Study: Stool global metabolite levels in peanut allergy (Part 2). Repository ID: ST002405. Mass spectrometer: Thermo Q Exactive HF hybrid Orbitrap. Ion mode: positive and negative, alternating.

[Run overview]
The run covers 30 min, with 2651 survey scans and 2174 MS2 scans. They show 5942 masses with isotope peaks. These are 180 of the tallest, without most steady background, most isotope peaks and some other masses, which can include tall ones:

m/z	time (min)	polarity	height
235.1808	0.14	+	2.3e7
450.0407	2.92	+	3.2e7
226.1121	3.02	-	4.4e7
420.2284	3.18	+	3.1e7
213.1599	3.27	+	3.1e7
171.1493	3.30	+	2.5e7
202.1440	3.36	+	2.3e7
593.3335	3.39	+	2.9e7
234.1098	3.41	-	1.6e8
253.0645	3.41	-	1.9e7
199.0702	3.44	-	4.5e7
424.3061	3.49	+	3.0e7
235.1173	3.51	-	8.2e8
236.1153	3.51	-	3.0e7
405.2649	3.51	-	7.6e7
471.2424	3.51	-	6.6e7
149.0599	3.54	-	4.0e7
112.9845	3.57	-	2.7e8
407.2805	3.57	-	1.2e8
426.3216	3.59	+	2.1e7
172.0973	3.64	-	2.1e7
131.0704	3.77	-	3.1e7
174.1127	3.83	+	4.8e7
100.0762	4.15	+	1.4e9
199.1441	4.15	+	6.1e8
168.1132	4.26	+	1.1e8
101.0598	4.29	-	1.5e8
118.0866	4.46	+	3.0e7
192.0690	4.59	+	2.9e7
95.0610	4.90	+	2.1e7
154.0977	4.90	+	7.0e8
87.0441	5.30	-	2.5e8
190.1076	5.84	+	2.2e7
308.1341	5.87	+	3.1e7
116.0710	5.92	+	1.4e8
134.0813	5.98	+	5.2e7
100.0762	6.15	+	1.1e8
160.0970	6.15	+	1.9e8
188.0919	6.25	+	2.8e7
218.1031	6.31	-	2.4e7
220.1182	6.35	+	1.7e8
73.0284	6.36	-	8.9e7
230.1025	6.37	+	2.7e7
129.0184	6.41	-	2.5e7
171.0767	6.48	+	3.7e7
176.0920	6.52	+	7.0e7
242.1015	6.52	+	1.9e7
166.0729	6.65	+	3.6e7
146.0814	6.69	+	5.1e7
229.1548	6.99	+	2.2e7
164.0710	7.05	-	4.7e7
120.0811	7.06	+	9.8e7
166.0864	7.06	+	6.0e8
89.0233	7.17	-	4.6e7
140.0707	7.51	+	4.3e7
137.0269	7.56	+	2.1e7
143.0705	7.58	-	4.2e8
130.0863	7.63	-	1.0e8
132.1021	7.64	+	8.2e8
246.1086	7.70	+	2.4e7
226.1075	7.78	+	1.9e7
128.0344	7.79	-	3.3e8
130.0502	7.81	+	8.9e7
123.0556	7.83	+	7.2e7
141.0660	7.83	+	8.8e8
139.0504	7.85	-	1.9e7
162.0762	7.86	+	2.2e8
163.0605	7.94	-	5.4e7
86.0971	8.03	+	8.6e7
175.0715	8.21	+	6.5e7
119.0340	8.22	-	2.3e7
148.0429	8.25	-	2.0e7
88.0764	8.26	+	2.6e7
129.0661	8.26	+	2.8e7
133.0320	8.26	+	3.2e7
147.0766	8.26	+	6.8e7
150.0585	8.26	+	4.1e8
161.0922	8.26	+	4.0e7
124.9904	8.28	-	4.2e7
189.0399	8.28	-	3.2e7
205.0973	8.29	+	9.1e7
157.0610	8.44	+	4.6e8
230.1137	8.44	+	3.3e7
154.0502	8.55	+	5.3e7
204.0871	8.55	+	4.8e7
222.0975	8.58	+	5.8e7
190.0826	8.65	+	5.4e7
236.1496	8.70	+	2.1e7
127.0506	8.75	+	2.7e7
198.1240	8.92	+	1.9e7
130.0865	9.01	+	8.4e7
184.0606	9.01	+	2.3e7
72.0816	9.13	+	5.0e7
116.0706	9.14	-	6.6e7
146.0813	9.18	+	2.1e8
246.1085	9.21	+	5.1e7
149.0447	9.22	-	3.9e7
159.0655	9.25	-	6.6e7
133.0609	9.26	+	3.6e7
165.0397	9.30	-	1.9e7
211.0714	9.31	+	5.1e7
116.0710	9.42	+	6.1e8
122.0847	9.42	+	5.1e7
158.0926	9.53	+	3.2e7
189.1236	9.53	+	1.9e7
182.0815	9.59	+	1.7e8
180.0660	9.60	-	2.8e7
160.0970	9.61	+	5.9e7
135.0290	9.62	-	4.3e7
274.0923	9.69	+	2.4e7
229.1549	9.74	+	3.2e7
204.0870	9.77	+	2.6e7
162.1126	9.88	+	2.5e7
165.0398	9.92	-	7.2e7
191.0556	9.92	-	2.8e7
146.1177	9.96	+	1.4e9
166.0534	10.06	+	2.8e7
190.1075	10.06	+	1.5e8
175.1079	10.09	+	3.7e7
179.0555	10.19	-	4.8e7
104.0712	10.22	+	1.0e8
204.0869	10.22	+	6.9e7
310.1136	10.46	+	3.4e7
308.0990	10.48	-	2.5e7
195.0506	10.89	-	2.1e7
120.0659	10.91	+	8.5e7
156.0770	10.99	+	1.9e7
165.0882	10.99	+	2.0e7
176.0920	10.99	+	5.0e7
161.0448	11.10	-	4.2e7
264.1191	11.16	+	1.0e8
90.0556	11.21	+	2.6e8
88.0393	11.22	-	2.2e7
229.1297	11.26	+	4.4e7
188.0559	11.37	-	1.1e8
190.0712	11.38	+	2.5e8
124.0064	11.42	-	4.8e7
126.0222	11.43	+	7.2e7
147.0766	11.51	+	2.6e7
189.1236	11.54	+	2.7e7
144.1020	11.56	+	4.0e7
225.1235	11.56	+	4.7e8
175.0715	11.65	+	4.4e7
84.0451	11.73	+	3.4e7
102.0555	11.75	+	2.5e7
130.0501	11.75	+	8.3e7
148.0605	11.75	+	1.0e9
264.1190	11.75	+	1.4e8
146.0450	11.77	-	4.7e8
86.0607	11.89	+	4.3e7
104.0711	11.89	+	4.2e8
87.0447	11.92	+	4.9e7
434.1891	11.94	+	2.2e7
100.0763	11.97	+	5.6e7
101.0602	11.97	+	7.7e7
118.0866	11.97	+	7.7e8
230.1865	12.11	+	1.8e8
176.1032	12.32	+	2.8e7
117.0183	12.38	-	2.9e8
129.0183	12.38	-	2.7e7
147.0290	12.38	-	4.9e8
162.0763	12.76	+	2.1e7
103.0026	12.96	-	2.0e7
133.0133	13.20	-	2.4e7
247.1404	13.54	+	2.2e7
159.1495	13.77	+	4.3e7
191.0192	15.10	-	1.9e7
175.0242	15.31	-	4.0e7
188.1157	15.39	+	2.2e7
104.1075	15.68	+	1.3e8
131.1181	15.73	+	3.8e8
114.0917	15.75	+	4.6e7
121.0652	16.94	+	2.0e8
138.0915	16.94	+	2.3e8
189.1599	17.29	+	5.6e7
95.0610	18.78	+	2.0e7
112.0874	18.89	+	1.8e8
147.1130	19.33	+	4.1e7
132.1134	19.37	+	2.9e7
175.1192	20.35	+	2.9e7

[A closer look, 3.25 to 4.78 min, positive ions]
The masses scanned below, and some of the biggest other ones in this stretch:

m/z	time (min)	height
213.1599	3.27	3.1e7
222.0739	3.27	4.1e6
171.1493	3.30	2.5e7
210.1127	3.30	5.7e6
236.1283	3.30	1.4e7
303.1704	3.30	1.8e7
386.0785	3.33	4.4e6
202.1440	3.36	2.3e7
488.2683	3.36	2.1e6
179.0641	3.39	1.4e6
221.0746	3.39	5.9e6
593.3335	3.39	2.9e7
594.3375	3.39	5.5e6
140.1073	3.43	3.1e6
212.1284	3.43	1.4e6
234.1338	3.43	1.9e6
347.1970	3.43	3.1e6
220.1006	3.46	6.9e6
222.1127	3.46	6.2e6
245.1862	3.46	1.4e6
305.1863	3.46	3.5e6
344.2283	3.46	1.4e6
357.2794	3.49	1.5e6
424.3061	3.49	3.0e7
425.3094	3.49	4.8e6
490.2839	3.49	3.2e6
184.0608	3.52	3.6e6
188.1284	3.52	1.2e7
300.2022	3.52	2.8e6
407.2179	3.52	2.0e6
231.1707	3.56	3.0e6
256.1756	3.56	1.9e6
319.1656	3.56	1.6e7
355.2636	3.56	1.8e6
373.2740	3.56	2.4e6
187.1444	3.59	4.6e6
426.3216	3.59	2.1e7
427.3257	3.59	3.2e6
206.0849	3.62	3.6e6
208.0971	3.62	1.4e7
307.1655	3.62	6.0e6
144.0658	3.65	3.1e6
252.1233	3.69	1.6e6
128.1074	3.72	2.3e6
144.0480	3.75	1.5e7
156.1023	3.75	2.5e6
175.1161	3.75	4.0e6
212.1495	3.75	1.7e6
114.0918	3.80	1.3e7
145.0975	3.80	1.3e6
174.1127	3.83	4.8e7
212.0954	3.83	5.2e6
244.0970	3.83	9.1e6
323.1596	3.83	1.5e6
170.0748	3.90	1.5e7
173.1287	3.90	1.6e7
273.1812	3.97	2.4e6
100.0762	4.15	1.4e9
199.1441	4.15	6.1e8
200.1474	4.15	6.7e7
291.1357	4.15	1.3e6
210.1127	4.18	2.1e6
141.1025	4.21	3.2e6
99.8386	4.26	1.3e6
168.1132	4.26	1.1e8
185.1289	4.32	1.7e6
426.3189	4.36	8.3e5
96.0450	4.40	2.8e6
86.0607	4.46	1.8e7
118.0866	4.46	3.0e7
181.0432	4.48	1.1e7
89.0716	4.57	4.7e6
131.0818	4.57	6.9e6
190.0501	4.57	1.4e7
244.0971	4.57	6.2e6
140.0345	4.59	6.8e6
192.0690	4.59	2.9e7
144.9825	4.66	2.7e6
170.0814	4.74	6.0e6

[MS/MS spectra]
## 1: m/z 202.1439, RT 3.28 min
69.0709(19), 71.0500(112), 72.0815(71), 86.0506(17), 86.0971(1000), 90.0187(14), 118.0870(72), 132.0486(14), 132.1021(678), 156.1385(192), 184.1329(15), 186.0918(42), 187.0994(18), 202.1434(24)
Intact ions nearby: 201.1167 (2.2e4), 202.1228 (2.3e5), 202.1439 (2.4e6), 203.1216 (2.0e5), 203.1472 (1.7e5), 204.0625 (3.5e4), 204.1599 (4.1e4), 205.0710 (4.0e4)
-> Ion C10H20NO3+, likely [M+H]+ of C10H19NO3; structure open. Class: Carboxylic acids and derivatives.
Fragment ions:
71.0500 C4H7O+
72.0815 C4H10N+
86.0971 C5H12N+
118.0870 C5H12NO2+ loss of C5H8O
132.1021 C6H14NO2+ loss of C4H6O
156.1385 C9H18NO+ loss of CH2O2
202.1434 precursor

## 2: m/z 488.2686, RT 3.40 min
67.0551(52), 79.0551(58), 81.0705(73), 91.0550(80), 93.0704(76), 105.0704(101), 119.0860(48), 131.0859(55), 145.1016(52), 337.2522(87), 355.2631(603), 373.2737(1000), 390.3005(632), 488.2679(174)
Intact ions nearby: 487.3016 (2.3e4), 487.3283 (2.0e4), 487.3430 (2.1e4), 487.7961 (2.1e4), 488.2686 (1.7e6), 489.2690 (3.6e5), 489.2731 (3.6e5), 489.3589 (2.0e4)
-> Fragments with one fitting formula: 145.1016 C11H13+, 131.0859 C10H11+, 105.0704 C8H9+, 93.0704 C7H9+, 91.0550 C7H7+, 81.0705 C6H9+, 79.0551 C6H7+, 67.0551 C5H7+. Candidate ion formulas, none certain: C24H44NO5P2+, score 0.25.

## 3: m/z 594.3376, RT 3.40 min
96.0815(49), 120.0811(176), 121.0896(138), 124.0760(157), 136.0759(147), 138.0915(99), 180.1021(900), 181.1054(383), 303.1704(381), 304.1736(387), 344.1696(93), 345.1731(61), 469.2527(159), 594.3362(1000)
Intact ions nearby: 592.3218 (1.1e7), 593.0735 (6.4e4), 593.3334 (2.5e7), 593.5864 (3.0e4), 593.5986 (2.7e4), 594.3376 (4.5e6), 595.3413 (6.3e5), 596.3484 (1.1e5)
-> Best ion formula, uncertain: C33H45N4O6+. The selected precursor is its M+1 isotope peak.

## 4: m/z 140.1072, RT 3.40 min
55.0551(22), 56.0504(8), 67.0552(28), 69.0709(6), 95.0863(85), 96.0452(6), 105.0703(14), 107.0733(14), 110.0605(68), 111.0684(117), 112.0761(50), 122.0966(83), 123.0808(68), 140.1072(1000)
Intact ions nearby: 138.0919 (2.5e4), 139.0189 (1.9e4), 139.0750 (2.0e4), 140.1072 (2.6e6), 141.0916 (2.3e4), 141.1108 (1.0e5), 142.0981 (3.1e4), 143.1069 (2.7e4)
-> The ion is C8H14NO+.
Fragment ions:
55.0551 C4H7+ loss of C4H7NO
56.0504 C3H6N+ loss of C5H8O
67.0552 C5H7+ loss of C3H7NO
69.0709 C5H9+ loss of C3H5NO
95.0863 C7H11+ loss of CH3NO
96.0452 C5H6NO+ loss of C3H8
105.0703 C8H9+ loss of H2O + NH3
107.0733 C7H9N+•
110.0605 C6H8NO+ loss of C2H6
112.0761 C6H10NO+ loss of C2H4
122.0966 C8H12N+ loss of H2O
123.0808 C8H11O+ loss of NH3
140.1072 precursor

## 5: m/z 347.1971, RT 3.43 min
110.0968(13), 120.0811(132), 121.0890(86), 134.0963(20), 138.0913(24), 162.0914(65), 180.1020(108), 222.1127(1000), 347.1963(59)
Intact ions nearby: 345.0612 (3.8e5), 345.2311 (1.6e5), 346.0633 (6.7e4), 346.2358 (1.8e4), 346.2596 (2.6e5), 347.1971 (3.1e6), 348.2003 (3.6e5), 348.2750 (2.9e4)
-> Candidate ion formulas, none certain: C19H27N2O4+, score 0.74. Top candidate: [M+H]+ of C19H26N2O4. Assuming C19H27N2O4+: peaks explained: 222.1127 C12H16NO3+, 180.1020 C10H14NO2+, 162.0914 C10H12NO+, 120.0811 C8H10N+.

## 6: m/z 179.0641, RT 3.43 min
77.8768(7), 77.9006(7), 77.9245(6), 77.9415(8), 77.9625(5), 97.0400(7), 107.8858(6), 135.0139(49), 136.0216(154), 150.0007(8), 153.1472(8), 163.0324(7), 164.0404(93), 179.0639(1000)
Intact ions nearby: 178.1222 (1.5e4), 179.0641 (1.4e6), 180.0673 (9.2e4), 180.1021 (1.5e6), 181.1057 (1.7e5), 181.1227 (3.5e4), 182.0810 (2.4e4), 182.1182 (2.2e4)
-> Tentatively N,N-dimethyl-1,3-benzothiazol-2-amine, CN(C)c1nc2ccccc2s1 (C9H10N2S, [M+H]+).
Possible structures for C9H10N2S [M+H]+ (probability):
N,N-dimethyl-1,3-benzothiazol-2-amine, CN(C)c1nc2ccccc2s1: 0.65
other: 0.35
Fragment ions:
135.0139 C7H5NS+•
136.0216 C7H6NS+ loss of C2H5N
163.0324 C8H7N2S+ loss of CH4
164.0404 C8H8N2S+•
179.0639 precursor

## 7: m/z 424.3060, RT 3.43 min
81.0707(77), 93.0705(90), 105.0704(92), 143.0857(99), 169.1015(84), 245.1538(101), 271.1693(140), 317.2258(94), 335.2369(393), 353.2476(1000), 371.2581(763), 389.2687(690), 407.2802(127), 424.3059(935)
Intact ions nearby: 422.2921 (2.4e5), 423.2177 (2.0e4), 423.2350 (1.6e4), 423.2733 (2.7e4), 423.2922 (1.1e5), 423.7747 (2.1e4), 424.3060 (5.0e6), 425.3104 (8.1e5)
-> Tentatively 3-alpha-7-beta-12-keto, CC(CCC(=O)O)C1CCC2C3C(O)CC4CC(O)CCC4(C)C3CC(=O)C12C (C24H38O5, [M+NH4]+).
Possible structures for C24H38O5 [M+NH4]+ (probability):
3-alpha-7-beta-12-keto, CC(CCC(=O)O)C1CCC2C3C(O)CC4CC(O)CCC4(C)C3CC(=O)C12C: 0.52
CC(CCC(=O)O)C1CCC2C3CC(O)C4CC(O)CCC4(C)C3CC(=O)C12C: 0.04
other: 0.44
Fragment ions:
81.0707 C6H9+
93.0705 C7H9+
105.0704 C8H9+
143.0857 C11H11+
169.1015 C13H13+
335.2369 C24H31O+
353.2476 C24H33O2+
371.2581 C24H35O3+ loss of 2 H2O + NH3
389.2687 C24H37O4+ loss of H2O + NH3
407.2802 C24H39O5+ loss of NH3
424.3059 precursor

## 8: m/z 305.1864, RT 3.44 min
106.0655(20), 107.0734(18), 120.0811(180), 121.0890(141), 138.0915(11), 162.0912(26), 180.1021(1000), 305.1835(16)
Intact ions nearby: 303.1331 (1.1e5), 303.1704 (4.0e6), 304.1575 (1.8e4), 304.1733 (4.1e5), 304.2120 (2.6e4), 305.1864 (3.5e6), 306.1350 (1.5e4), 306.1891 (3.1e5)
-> The ion is C17H25N2O3+. A better scan would help confirm this.
Fragment ions:
120.0811 C8H10N+
121.0890 C8H11N+•
180.1021 C10H14NO2+
305.1835 precursor

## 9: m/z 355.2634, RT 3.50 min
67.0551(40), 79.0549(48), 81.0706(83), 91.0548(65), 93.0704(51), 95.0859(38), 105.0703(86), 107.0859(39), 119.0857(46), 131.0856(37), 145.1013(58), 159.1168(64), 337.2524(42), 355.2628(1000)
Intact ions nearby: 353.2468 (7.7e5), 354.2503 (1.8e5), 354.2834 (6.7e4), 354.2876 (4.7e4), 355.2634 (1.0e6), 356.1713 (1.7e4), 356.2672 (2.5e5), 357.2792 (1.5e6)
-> The ion is C24H35O2+. Class: Steroids and steroid derivatives. May be an in-source fragment.
Fragment ions:
67.0551 C5H7+
79.0549 C6H7+
81.0706 C6H9+
91.0548 C7H7+
93.0704 C7H9+
95.0859 C7H11+
105.0703 C8H9+
107.0859 C8H11+
119.0857 C9H11+
131.0856 C10H11+
145.1013 C11H13+
159.1168 C12H15+
337.2524 C24H33O+ loss of H2O
355.2628 precursor

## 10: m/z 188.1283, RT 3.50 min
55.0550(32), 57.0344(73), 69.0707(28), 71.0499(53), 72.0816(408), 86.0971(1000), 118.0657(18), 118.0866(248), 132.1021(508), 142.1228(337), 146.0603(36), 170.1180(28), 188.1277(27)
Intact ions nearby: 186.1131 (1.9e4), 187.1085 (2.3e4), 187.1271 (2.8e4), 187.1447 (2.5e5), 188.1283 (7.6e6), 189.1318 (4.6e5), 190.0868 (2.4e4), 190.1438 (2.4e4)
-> Ion C9H18NO3+, likely [M+H]+ of C9H17NO3; structure open. Class: Carboxylic acids and derivatives.
Fragment ions:
57.0344 C3H5O+
71.0499 C4H7O+
72.0816 C4H10N+
86.0971 C5H12N+
118.0866 C5H12NO2+ loss of C4H6O
132.1021 C6H14NO2+ loss of C3H4O
142.1228 C8H16NO+ loss of CH2O2
188.1277 precursor

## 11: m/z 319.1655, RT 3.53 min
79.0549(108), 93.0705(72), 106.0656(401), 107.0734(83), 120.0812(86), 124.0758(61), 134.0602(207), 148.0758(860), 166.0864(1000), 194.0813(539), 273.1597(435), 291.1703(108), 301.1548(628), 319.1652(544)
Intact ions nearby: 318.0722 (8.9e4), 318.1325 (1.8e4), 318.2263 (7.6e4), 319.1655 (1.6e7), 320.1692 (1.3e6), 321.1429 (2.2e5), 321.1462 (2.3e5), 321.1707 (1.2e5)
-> Ion C17H23N2O4+, likely [M+H]+ of C17H22N2O4; structure open.
Fragment ions:
79.0549 C6H7+
93.0705 C7H9+
106.0656 C7H8N+
120.0812 C8H10N+
124.0758 C7H10NO+
134.0602 C8H8NO+
148.0758 C9H10NO+
166.0864 C9H12NO2+
194.0813 C10H12NO3+
273.1597 C16H21N2O2+ loss of CH2O2
291.1703 C16H23N2O3+ loss of CO
301.1548 C17H21N2O3+ loss of H2O
319.1652 precursor

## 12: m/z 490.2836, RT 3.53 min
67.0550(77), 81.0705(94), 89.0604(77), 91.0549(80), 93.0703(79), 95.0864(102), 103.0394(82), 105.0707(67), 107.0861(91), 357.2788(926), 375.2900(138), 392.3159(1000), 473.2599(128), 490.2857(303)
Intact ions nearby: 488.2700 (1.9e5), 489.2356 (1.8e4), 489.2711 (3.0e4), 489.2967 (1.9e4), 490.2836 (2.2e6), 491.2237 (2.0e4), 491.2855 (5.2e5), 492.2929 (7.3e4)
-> Fragments with one fitting formula: 107.0861 C8H11+, 105.0707 C8H9+, 103.0394 C4H7O3+, 95.0864 C7H11+, 93.0703 C7H9+, 91.0549 C7H7+, 89.0604 C4H9O2+, 81.0705 C6H9+, 67.0550 C5H7+.

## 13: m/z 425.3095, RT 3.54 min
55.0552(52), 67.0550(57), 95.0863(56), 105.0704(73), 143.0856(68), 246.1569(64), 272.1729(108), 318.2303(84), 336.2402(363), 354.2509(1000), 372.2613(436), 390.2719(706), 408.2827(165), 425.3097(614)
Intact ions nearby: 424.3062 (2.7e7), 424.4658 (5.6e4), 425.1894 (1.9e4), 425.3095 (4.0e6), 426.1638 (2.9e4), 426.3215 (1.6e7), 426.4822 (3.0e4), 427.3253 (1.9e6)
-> The ion is C24H42NO5+. The selected precursor is its M+1 isotope peak.

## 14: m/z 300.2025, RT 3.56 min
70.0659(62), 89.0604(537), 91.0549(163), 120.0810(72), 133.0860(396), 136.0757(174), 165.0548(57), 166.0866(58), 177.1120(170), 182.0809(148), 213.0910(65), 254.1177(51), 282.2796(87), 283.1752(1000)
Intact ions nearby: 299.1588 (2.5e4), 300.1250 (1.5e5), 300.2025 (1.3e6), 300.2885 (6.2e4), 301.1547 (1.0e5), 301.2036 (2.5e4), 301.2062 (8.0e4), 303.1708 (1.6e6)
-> Tentatively Hexaethylene glycol, OCCOCCOCCOCCOCCOCCO (C12H26O7, [M+NH4]+).
Possible structures for C12H26O7 [M+NH4]+ (probability):
Hexaethylene glycol, OCCOCCOCCOCCOCCOCCO: 0.58
other: 0.42
Fragment ions:
89.0604 C4H9O2+
91.0549 C7H7+
133.0860 C6H13O3+
283.1752 C12H27O7+ loss of NH3

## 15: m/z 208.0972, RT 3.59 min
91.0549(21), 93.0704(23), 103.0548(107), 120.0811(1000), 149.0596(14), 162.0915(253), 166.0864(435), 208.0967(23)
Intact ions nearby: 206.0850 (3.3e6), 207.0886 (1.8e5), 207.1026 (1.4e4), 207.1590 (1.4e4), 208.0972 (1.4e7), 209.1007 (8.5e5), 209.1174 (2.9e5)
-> Level 2: N-acetylphenylalanine | C11H13NO3 | [M+H]+ | CC(=O)NC(Cc1ccccc1)C(=O)O. Class: Organic acids and derivatives > Carboxylic acids and derivatives.
Fragment ions:
91.0549 C7H7+ benzyl/tropylium
93.0704 C7H9+ (*Cc1ccccc1)
103.0548 C8H7+
120.0811 C8H10N+ phenylalanine immonium
149.0596 C9H9O2+ (*C(Cc1ccccc1)C(=O)O)
162.0915 C10H12NO+ loss of CH2O2
166.0864 C9H12NO2+ loss of C2H2O
208.0967 precursor

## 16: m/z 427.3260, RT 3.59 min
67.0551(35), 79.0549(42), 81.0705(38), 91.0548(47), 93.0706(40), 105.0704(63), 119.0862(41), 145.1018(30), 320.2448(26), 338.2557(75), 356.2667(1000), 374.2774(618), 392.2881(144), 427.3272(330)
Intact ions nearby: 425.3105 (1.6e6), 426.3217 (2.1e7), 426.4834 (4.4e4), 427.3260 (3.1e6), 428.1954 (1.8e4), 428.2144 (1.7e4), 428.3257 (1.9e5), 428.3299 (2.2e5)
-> The ion is C24H44NO5+. The selected precursor is its M+1 isotope peak.

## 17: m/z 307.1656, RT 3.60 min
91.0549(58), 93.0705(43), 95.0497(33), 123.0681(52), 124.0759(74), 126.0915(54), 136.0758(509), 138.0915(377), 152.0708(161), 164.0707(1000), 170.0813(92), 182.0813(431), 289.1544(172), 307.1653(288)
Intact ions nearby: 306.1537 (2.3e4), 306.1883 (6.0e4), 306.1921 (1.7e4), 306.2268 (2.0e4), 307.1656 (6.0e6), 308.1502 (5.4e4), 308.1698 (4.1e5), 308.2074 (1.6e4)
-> The ion is C16H23N2O4+.
Fragment ions:
91.0549 C7H7+
93.0705 C7H9+
124.0759 C7H10NO+
126.0915 C7H12NO+
136.0758 C8H10NO+
138.0915 C8H12NO+
152.0708 C8H10NO2+
164.0707 C9H10NO2+
170.0813 C8H12NO3+
182.0813 C9H12NO3+
289.1544 C16H21N2O3+ loss of H2O
307.1653 precursor

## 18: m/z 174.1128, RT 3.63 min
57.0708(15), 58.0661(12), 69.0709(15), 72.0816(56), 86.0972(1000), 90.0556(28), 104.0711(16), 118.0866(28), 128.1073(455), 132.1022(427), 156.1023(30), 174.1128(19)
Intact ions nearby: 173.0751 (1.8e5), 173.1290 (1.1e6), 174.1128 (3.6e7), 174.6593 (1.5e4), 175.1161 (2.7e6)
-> [M+H]+ of C8H15NO3; a weak lead is N-acetyl-l-leucine, CC(=O)NC(CC(C)C)C(=O)O or something close to it. Class: Carboxylic acids and derivatives.
Fragment ions:
72.0816 C4H10N+
86.0972 C5H12N+ loss of C3H4O3
128.1073 C7H14NO+ loss of CH2O2
132.1022 C6H14NO2+ loss of C2H2O
174.1128 precursor

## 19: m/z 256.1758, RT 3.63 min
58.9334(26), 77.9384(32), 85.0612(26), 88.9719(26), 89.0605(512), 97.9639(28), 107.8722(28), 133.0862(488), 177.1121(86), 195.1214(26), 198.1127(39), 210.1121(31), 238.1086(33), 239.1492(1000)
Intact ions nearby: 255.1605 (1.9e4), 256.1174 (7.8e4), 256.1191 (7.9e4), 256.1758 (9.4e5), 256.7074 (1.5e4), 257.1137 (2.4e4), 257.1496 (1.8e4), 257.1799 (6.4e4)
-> [M+NH4]+ of C10H22O6, probably pentaethylene glycol, OCCOCCOCCOCCOCCO.
Possible structures for C10H22O6 [M+NH4]+ (probability):
pentaethylene glycol, OCCOCCOCCOCCOCCO: 0.89
other: 0.11
Fragment ions:
89.0605 C4H9O2+ (*CCOCCO)
133.0862 C6H13O3+ (*CCOCCOCCO)
177.1121 C8H17O4+ (*CCOCCOCCOCCO)
239.1492 C10H23O6+ loss of NH3

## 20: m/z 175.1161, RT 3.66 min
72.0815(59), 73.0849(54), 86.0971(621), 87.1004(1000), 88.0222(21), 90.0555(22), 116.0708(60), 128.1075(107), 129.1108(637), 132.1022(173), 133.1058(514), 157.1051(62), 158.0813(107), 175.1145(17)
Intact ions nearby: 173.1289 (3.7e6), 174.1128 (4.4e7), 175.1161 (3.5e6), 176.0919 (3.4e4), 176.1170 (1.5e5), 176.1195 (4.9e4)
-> The ion is C8H16NO3+. The selected precursor is its M+1 isotope peak.

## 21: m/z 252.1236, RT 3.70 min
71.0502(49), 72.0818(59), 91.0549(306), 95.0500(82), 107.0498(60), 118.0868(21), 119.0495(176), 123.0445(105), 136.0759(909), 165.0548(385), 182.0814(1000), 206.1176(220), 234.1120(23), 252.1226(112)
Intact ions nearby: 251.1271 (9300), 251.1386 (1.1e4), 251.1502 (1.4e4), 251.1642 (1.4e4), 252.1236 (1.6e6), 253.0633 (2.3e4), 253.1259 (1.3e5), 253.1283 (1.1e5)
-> [M+H]+ of Tyr-C4:0 (C13H17NO4); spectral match. CCCC(=O)NC(Cc1ccc(O)cc1)C(=O)O.
Fragment ions:
71.0502 C4H7O+ (*C(=O)CCC)
91.0549 C7H7+ benzyl/tropylium
95.0500 C6H7O+ (*c1ccc(O)cc1)
119.0495 C8H7O+
123.0445 C7H7O2+
136.0759 C8H10NO+ tyrosine immonium
165.0548 C9H9O3+ (*C(Cc1ccc(O)cc1)C(=O)O)
182.0814 C9H12NO3+ (*NC(Cc1ccc(O)cc1)C(=O)O)
206.1176 C12H16NO2+ loss of CH2O2
252.1226 precursor

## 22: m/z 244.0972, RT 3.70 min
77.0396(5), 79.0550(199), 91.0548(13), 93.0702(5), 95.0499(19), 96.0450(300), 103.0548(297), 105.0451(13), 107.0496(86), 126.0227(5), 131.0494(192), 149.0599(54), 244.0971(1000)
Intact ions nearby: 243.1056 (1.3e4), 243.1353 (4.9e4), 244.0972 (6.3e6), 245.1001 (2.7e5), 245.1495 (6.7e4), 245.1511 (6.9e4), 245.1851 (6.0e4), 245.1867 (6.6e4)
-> The ion is C14H14NO3+. Class: Phenylpropanoic acids.
Fragment ions:
79.0550 C6H7+
91.0548 C7H7+
95.0499 C6H7O+
96.0450 C5H6NO+
103.0548 C8H7+
107.0496 C7H7O+
131.0494 C9H7O+
149.0599 C9H9O2+ loss of C5H5NO
244.0971 precursor

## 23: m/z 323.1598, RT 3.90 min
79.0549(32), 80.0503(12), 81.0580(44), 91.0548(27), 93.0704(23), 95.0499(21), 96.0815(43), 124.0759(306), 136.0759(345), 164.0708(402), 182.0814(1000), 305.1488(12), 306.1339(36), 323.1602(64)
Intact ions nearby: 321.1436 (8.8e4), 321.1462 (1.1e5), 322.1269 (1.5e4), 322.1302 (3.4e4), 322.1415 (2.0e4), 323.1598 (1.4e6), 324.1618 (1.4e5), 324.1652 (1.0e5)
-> Best ion formula, uncertain: C16H23N2O5+.
Fragment ions:
96.0815 C6H10N+
124.0759 C7H10NO+
136.0759 C8H10NO+
164.0708 C9H10NO2+
182.0814 C9H12NO3+
323.1602 precursor

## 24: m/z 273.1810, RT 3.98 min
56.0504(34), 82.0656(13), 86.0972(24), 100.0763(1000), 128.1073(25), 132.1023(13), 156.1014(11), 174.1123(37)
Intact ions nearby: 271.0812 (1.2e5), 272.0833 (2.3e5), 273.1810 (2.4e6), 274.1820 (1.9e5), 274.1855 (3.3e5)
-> Best ion formula, uncertain: C13H25N2O4+. Class: Carboxylic acids and derivatives.
Fragment ions:
100.0763 C5H10NO+

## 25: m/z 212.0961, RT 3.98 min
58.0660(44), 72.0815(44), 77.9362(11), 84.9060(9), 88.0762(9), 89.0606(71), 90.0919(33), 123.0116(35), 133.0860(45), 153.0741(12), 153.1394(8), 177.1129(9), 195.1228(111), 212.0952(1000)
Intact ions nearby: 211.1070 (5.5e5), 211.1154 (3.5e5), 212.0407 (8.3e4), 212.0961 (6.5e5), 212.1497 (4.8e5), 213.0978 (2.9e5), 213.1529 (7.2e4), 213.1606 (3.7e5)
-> Fragments with one fitting formula: 90.0919 C4H12NO+, 89.0606 C4H9O2+, 88.0762 C4H10NO+, 72.0815 C4H10N+, 58.0660 C3H8N+. Often a marker: 89.0606 (polyethylene glycol unit); isomers are possible. The spectrum may be mixed.

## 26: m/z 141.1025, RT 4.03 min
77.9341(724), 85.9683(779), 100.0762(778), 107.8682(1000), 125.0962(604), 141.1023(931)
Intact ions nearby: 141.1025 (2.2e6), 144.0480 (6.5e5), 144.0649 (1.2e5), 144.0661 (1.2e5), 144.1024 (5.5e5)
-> Best ion formula, uncertain: C7H13N2O+. Much of the strong signal is not assigned to this ion.

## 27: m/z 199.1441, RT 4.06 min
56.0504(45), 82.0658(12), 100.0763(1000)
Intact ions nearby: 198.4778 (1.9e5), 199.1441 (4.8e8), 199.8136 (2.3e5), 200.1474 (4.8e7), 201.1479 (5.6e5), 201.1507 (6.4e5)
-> The ion is C10H19N2O2+.
Fragment ions:
56.0504 C3H6N+
100.0763 C5H10NO+ loss of C5H9NO

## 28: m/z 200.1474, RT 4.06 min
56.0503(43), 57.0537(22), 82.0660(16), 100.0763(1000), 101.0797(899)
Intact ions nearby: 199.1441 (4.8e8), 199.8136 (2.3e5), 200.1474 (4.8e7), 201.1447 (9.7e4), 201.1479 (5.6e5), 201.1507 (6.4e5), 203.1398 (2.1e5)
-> The ion is C10H19N2O2+. The selected precursor is its M+1 isotope peak.

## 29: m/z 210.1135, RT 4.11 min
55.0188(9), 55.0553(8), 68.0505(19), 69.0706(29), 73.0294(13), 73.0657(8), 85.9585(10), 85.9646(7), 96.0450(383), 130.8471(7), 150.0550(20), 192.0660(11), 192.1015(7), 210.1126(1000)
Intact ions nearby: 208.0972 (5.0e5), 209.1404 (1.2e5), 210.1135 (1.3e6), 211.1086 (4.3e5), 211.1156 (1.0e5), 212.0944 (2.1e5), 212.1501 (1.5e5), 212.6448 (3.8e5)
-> Best ion formula, uncertain: C11H16NO3+.
Possible structures for C11H15NO3 [M+H]+ (probability):
6-(4-oxo-1-pyridinyl)hexanoic acid, O=C(O)CCCCCn1ccc(=O)cc1: 0.11
6-pyridin-3-yloxyhexanoic acid, O=C(O)CCCCCOc1cccnc1: 0.05
other: 0.84
Fragment ions:
68.0505 C4H6N+
69.0706 C5H9+
96.0450 C5H6NO+
150.0550 C8H8NO2+ loss of C3H8O
210.1126 precursor

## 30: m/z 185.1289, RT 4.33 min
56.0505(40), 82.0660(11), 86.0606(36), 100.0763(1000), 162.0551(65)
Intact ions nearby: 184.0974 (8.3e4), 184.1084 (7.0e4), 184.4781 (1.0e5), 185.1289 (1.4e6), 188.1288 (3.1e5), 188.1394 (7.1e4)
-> Ion C9H17N2O2+, likely [M+H]+ of C9H16N2O2; structure open.
Fragment ions:
100.0763 C5H10NO+ loss of C4H7NO

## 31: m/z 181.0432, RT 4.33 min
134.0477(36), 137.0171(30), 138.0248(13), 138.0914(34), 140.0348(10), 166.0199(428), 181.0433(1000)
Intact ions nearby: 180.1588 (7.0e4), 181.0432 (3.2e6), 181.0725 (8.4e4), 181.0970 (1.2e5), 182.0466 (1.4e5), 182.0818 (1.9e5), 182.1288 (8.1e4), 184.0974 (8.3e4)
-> Ion C8H9N2OS+, likely [M+H]+ of C8H8N2OS; structure open.
Possible structures for C8H8N2OS [M+H]+ (probability):
5-methoxy-1,3-dihydrobenzimidazole-2-thione, COc1ccc2[nH]c(=S)[nH]c2c1: 0.10
other: 0.90
Fragment ions:
137.0171 C6H5N2S+ loss of C2H4O
166.0199 C7H6N2OS+•
181.0433 precursor

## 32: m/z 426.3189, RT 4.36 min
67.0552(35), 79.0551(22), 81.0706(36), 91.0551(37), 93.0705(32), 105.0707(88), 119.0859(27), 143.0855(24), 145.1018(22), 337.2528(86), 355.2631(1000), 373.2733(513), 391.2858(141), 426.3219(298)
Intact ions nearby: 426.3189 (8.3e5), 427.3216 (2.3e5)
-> Tentatively cholic acid, CC(CCC(=O)O)C1CCC2C3C(O)CC4CC(O)CCC4(C)C3CC(O)C12C (C24H40O5, [M+NH4]+). Class: Steroids and steroid derivatives.
Possible structures for C24H40O5 [M+NH4]+ (probability):
cholic acid, CC(CCC(=O)O)C1CCC2C3C(O)CC4CC(O)CCC4(C)C3CC(O)C12C: 0.53
Muricholic acid, CC(CCC(=O)O)C1CCC2C3C(O)C(O)C4CC(O)CCC4(C)C3CCC12C: 0.07
other: 0.40
Fragment ions:
105.0707 C8H9+
337.2528 C24H33O+
355.2631 C24H35O2+
373.2733 C24H37O3+ loss of 2 H2O + NH3
391.2858 C24H39O4+ loss of H2O + NH3
426.3219 precursor

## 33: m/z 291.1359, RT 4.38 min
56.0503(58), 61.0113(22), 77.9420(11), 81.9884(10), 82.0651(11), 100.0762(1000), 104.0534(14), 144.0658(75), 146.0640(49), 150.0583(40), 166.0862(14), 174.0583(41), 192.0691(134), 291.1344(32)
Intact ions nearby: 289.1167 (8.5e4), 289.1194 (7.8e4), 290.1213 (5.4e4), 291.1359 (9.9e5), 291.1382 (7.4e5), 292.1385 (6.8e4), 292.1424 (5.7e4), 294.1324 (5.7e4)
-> Fragments with one fitting formula: 144.0658 C6H10NO3+, 100.0762 C5H10NO+, 56.0503 C3H6N+. Candidate ion formulas, none certain: C12H23N2O4S+, score 0.33.

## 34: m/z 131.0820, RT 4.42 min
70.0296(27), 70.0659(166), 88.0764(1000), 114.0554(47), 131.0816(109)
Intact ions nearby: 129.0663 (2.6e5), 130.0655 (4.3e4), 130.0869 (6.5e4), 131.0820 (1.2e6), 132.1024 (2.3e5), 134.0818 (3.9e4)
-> [M+H]+ of C5H10N2O2, probably morpholine-4-carboxamide, NC(=O)N1CCOCC1.
Possible structures for C5H10N2O2 [M+H]+ (probability):
morpholine-4-carboxamide, NC(=O)N1CCOCC1: 0.72
other: 0.28
Fragment ions:
70.0659 C4H8N+ loss of CH3NO2
88.0764 C4H10NO+ loss of HNCO
114.0554 C5H8NO2+ loss of NH3
131.0816 precursor

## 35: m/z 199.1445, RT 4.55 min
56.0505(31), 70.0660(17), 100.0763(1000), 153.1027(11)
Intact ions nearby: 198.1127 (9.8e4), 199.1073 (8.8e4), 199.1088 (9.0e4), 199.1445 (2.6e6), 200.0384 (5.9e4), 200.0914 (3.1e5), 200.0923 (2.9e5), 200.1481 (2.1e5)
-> The ion is C10H19N2O2+.
Fragment ions:
100.0763 C5H10NO+ loss of C5H9NO

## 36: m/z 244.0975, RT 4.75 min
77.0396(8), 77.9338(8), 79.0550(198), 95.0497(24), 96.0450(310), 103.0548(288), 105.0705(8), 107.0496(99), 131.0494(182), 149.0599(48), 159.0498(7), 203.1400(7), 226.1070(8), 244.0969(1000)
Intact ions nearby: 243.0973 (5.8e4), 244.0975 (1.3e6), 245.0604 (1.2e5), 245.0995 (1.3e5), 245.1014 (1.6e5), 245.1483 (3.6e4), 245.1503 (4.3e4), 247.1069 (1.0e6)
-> The ion is C14H14NO3+. Class: Phenylpropanoic acids.
Fragment ions:
79.0550 C6H7+
95.0497 C6H7O+
96.0450 C5H6NO+
103.0548 C8H7+
107.0496 C7H7O+
131.0494 C9H7O+
149.0599 C9H9O2+ loss of C5H5NO
244.0969 precursor

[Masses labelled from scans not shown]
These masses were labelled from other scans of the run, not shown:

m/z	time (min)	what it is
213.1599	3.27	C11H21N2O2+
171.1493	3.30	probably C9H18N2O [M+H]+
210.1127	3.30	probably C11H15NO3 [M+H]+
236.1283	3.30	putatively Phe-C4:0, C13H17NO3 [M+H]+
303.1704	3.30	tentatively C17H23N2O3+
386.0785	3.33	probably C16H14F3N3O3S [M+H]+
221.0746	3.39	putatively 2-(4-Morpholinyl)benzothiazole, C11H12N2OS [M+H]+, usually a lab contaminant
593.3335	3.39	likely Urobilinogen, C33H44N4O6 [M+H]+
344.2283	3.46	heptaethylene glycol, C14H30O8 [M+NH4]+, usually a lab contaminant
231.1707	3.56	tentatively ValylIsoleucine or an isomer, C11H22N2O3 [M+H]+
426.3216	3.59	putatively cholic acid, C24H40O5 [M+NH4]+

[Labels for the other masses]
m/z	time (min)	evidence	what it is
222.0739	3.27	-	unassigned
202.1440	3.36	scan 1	probably C10H19NO3 [M+H]+
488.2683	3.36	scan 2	unassigned
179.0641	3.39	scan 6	tentatively N,N-dimethyl-1,3-benzothiazol-2-amine, C9H10N2S [M+H]+, usually a lab contaminant
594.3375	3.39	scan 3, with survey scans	probably an isotope peak of 593.3335
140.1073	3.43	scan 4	C8H14NO+
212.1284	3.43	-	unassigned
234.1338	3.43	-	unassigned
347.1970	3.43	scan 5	unassigned
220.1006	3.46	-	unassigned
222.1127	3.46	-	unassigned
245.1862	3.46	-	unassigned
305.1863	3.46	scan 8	probably C17H25N2O3+
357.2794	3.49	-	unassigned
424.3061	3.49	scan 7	tentatively 3-alpha-7-beta-12-keto, C24H38O5 [M+NH4]+
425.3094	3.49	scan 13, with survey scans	probably an isotope peak of 424.3061
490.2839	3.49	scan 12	unassigned
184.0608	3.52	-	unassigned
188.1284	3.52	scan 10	probably C9H17NO3 [M+H]+
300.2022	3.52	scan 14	tentatively Hexaethylene glycol, C12H26O7 [M+NH4]+, usually a lab contaminant
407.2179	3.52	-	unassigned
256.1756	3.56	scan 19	likely pentaethylene glycol, C10H22O6 [M+NH4]+, usually a lab contaminant
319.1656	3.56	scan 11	probably C17H22N2O4 [M+H]+
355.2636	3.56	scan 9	C24H35O2+
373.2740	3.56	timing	probably [M+H-2H2O]+ of the molecule that gives 426.3216 (putatively cholic acid)
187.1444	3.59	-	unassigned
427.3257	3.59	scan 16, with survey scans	probably an isotope peak of 426.3216
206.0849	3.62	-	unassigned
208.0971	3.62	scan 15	putatively N-acetylphenylalanine, C11H13NO3 [M+H]+
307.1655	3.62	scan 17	C16H23N2O4+
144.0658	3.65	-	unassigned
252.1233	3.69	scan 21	putatively Tyr-C4:0, C13H17NO4 [M+H]+
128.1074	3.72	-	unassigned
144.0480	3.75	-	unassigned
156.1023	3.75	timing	probably [M+H-H2O]+ of the molecule that gives 174.1127 (tentatively N-acetyl-l-leucine or an isomer)
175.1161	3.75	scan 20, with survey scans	probably an isotope peak of 174.1127
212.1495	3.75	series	likely a PEG-type polymer or detergent, in a series 44.026 Da apart in neutral mass
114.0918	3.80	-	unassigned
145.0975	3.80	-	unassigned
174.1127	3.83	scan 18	tentatively N-acetyl-l-leucine or an isomer, C8H15NO3 [M+H]+
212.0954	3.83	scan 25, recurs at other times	unassigned (perhaps background, or a peak's tail)
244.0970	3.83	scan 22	C14H14NO3+
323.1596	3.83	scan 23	tentatively C16H23N2O5+
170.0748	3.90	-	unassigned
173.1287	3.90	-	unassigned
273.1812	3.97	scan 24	tentatively C13H25N2O4+
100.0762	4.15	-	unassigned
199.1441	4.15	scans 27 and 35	C10H19N2O2+
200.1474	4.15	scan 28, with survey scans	probably an isotope peak of 199.1441
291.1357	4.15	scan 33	unassigned
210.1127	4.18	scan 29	tentatively C11H16NO3+
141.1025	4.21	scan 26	tentatively C7H13N2O+ (the spectrum may be mixed)
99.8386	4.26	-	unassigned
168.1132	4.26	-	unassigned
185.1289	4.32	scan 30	probably C9H16N2O2 [M+H]+
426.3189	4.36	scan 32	tentatively cholic acid, C24H40O5 [M+NH4]+
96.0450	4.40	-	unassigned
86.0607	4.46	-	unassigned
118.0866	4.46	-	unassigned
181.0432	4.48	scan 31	probably C8H8N2OS [M+H]+
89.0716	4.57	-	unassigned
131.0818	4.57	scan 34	likely morpholine-4-carboxamide, C5H10N2O2 [M+H]+
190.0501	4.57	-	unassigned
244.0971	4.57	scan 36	C14H14NO3+
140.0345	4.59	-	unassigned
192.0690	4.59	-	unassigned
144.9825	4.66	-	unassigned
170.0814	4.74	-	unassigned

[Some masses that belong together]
- At 3.59 min, 2 masses probably come from one molecule, putatively cholic acid (C24H40O5): 426.3216 [M+NH4]+ and 373.2740 [M+H-2H2O]+.
- At 3.83 min, 2 masses probably come from one molecule, tentatively N-acetyl-l-leucine or an isomer (C8H15NO3): 174.1127 [M+H]+ and 156.1023 [M+H-H2O]+.